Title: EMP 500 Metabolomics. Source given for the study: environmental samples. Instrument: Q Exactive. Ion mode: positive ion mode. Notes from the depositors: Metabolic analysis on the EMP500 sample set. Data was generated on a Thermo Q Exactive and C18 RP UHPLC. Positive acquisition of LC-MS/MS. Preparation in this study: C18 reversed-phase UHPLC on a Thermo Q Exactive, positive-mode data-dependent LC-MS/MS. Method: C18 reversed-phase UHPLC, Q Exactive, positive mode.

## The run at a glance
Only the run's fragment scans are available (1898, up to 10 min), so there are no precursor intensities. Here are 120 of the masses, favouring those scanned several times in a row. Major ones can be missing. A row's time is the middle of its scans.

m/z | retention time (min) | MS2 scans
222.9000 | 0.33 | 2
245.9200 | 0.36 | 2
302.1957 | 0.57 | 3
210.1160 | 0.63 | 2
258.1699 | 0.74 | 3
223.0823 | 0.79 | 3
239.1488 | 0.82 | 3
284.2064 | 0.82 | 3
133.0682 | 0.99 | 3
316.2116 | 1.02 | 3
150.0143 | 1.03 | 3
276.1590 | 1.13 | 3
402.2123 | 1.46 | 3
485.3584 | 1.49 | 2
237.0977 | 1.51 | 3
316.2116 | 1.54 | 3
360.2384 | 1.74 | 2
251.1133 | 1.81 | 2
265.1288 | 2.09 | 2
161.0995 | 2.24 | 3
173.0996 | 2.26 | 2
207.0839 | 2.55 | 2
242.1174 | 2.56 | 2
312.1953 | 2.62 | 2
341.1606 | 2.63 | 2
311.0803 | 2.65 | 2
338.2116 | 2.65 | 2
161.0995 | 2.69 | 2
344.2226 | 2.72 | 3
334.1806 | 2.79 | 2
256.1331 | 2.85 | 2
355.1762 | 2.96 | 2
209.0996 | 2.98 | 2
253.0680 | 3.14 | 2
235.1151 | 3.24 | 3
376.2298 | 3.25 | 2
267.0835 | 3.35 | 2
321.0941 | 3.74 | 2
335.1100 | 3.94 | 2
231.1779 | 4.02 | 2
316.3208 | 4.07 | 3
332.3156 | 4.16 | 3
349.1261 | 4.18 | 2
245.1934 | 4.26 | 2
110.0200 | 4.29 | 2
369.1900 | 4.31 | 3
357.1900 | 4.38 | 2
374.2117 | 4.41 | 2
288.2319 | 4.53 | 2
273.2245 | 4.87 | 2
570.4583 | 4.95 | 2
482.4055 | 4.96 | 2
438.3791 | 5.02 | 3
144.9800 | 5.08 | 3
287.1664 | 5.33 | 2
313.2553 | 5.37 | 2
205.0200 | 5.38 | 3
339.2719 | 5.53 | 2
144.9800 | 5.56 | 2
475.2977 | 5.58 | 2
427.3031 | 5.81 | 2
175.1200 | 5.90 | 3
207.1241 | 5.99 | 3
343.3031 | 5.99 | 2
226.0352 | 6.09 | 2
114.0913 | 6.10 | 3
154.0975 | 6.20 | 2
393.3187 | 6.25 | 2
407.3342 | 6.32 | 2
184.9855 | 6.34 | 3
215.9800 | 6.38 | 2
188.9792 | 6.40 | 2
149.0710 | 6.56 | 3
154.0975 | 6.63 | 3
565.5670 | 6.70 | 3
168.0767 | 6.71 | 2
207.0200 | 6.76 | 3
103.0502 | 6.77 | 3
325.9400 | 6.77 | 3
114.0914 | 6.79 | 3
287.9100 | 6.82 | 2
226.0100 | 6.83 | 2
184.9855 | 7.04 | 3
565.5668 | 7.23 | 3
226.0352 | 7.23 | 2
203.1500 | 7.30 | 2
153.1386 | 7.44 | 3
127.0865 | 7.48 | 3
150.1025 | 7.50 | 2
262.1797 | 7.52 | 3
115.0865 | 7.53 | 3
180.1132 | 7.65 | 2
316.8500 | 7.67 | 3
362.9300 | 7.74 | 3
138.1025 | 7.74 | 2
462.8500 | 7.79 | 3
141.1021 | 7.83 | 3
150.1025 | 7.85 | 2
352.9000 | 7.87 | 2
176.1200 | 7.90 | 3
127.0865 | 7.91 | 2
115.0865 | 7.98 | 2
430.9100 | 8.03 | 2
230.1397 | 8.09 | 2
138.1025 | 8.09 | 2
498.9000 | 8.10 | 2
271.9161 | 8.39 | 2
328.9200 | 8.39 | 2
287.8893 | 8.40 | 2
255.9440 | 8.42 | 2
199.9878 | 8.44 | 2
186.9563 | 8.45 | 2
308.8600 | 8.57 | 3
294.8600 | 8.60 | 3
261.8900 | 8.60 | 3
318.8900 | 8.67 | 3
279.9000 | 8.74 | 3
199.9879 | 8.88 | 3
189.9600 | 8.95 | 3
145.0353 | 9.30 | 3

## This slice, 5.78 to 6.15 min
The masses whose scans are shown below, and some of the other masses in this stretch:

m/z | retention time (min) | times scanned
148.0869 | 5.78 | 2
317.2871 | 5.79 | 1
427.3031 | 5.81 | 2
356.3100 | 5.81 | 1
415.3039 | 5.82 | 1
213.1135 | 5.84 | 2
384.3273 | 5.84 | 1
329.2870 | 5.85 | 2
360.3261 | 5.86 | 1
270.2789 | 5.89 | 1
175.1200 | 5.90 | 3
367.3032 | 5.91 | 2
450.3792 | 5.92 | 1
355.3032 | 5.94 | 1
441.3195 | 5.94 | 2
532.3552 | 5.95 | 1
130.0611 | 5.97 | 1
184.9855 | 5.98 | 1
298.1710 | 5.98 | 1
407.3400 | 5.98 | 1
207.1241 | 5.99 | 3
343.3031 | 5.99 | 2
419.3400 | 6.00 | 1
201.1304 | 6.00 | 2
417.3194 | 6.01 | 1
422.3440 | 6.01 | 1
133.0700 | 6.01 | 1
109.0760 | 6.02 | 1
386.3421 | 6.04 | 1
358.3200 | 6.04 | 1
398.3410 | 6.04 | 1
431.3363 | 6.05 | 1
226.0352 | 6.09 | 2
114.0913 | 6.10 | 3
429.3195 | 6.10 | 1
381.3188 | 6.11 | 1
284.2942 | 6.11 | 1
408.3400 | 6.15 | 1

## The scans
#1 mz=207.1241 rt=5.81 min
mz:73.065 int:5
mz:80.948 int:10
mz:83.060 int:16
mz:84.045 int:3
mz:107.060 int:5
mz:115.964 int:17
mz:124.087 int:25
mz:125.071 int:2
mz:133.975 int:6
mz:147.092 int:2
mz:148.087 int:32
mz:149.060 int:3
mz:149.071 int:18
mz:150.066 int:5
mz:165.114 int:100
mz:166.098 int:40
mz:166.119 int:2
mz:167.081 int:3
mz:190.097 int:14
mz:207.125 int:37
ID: Fragment formulas: 166.098 C8H12N3O+, 165.114 C8H13N4+. Ion formula C10H15N4O+; adduct and structure open.

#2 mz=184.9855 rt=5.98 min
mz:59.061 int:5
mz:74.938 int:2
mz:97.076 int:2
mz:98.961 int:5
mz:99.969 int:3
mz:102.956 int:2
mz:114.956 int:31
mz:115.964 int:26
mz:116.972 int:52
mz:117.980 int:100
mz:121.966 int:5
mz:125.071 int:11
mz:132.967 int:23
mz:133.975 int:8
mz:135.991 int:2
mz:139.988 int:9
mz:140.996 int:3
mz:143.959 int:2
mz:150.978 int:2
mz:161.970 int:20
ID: Reads as inorganic or metal-containing ion.

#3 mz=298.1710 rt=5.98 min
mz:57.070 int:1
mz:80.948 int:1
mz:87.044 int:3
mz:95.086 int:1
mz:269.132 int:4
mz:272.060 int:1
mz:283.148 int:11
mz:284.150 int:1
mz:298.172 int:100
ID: Fragments with one fitting formula: 95.086 C7H11+, 87.044 C4H7O2+, 57.070 C4H9+.

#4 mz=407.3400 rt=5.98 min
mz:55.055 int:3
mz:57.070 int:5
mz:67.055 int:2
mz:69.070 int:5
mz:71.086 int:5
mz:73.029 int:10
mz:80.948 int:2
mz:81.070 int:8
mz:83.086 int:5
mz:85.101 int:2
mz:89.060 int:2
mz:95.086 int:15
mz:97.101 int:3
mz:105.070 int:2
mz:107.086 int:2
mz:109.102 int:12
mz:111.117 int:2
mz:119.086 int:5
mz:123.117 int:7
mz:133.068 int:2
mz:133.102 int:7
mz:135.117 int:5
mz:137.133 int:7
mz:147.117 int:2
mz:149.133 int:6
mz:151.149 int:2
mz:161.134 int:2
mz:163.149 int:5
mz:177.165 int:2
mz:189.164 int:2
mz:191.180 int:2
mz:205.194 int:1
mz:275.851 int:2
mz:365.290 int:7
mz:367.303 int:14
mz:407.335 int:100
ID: Fragments with one fitting formula: 123.117 C9H15+, 109.102 C8H13+, 95.086 C7H11+, 81.070 C6H9+, 73.029 C3H5O2+.

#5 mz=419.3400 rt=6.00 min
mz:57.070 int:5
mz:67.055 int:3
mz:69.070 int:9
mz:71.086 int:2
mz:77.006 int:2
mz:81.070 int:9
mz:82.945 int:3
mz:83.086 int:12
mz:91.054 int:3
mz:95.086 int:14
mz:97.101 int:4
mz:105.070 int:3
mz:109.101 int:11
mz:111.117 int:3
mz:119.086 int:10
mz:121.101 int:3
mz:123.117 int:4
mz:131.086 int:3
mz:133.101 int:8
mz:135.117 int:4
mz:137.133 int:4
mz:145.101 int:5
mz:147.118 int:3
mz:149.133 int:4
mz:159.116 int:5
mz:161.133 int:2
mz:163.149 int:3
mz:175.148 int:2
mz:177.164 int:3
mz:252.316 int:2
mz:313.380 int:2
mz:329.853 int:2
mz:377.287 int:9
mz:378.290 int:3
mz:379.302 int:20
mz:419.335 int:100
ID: Fragments with one fitting formula: 119.086 C9H11+, 109.101 C8H13+, 95.086 C7H11+, 83.086 C6H11+, 69.070 C5H9+.

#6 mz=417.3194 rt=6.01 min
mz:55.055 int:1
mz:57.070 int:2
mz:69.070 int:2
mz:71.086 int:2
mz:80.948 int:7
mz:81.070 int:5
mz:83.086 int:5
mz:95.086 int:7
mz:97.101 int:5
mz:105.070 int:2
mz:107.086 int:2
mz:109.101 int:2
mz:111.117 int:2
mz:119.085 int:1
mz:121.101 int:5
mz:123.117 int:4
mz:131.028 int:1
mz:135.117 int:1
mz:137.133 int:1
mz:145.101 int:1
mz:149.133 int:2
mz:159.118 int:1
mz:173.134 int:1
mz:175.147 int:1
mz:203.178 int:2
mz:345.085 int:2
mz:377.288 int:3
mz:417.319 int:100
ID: Fragments with one fitting formula: 121.101 C9H13+, 97.101 C7H13+, 95.086 C7H11+, 83.086 C6H11+, 81.070 C6H9+.

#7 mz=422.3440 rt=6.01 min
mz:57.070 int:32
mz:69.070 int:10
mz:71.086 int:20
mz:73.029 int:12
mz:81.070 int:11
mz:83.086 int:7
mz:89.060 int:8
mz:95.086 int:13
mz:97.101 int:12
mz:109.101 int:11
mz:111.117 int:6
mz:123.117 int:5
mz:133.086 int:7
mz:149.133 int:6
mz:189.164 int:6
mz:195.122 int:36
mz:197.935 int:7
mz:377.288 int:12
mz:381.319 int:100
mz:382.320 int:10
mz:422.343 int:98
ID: Fragments with one fitting formula: 97.101 C7H13+, 95.086 C7H11+, 73.029 C3H5O2+, 71.086 C5H11+, 57.070 C4H9+.

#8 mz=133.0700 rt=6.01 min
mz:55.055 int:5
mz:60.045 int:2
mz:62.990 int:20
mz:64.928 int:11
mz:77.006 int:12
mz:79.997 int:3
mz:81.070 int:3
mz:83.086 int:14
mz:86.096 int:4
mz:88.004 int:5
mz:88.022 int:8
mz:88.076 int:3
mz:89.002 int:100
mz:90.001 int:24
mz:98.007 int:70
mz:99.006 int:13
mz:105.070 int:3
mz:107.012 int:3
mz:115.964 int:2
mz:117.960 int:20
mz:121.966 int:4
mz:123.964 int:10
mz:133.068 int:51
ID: Fragments with one fitting formula: 83.086 C6H11+, 55.055 C4H7+.

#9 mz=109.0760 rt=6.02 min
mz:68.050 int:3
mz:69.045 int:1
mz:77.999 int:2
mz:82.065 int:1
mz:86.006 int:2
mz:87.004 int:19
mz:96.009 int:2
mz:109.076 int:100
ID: Fragments: 82.065 C5H8N+, 69.045 C3H5N2+, 68.050 C4H6N+. Ion C6H9N2+, likely [M+H]+ of C6H8N2; structure open.

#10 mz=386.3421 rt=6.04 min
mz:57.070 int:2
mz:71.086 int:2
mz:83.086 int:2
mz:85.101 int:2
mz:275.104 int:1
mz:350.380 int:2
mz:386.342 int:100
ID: Fragment formulas: 85.101 C6H13+, 71.086 C5H11+, 57.070 C4H9+. Ion formula probably C26H44NO+.

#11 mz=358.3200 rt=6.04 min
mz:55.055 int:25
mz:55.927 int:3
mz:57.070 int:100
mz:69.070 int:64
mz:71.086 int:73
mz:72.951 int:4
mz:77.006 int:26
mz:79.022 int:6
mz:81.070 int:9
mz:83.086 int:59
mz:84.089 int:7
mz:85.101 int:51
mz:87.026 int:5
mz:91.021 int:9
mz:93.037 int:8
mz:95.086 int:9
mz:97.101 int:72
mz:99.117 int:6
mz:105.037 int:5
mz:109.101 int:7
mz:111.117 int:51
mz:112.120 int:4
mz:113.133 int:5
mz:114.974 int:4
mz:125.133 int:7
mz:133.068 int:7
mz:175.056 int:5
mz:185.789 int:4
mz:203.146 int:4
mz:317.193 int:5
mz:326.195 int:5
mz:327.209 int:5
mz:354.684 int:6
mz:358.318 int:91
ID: Fragments with one fitting formula: 97.101 C7H13+, 83.086 C6H11+, 71.086 C5H11+, 69.070 C5H9+, 57.070 C4H9+.

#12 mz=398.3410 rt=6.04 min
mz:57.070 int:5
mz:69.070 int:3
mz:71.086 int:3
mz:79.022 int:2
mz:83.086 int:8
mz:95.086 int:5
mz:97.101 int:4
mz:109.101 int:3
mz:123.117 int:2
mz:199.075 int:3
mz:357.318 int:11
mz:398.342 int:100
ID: Ion formula probably C27H44NO+. A better scan would help confirm this.

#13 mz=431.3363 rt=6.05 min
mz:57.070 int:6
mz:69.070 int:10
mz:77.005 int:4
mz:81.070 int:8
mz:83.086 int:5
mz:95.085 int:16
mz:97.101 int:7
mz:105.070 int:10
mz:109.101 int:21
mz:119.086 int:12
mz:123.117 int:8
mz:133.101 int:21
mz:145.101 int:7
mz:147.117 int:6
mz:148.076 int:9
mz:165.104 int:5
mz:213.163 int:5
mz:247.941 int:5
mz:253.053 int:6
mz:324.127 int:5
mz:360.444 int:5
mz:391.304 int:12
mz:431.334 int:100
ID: Fragments with one fitting formula: 133.101 C10H13+, 119.086 C9H11+, 109.101 C8H13+, 95.085 C7H11+, 69.070 C5H9+. Formula candidates: C24H47O6+ 0.44.

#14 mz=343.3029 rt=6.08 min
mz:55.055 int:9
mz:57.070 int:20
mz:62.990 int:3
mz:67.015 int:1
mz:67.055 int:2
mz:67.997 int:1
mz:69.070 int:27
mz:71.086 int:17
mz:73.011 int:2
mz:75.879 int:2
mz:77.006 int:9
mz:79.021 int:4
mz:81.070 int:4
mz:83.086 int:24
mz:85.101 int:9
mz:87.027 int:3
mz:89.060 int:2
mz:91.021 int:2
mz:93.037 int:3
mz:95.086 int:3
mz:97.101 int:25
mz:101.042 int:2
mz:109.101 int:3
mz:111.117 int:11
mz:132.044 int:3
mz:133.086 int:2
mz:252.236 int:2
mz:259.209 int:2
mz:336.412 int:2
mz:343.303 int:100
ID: Fragments with one fitting formula: 97.101 C7H13+, 83.086 C6H11+, 71.086 C5H11+, 69.070 C5H9+, 57.070 C4H9+. Formula candidates: C21H43OS+ 0.13.

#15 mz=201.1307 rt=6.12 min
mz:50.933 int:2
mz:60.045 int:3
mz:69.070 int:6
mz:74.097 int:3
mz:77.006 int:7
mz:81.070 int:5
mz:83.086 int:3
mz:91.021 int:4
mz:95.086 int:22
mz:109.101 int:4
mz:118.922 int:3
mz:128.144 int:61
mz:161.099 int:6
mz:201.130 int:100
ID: Ion formula probably C11H21OS+. A better scan would help confirm this.

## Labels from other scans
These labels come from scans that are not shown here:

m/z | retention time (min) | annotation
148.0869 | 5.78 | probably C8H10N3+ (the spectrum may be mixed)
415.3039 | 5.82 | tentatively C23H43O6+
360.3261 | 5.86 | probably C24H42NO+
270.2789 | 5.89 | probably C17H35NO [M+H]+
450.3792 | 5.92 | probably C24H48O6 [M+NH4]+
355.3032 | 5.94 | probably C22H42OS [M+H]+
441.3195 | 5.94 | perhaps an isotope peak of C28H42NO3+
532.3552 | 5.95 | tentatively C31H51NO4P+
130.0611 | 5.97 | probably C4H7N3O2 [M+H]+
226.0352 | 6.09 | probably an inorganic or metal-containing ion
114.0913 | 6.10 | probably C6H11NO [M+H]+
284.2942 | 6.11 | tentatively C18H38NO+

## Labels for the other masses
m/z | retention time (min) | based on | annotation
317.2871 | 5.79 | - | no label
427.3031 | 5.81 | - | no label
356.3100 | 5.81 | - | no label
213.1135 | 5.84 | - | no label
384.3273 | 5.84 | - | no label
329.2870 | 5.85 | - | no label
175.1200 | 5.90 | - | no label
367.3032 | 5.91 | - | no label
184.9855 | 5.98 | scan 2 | probably an inorganic or metal-containing ion
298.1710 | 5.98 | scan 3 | no label
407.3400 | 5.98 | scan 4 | no label
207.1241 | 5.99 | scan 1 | C10H15N4O+
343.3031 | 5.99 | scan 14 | no label
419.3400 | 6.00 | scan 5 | no label
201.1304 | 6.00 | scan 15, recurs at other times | tentatively C11H21OS+ (perhaps background, or a peak's tail)
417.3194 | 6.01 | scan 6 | no label
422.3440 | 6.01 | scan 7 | no label
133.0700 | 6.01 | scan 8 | no label
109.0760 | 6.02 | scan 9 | probably C6H8N2 [M+H]+
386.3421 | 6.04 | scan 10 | tentatively C26H44NO+
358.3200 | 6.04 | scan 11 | no label
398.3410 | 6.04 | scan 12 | tentatively C27H44NO+
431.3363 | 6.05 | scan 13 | no label
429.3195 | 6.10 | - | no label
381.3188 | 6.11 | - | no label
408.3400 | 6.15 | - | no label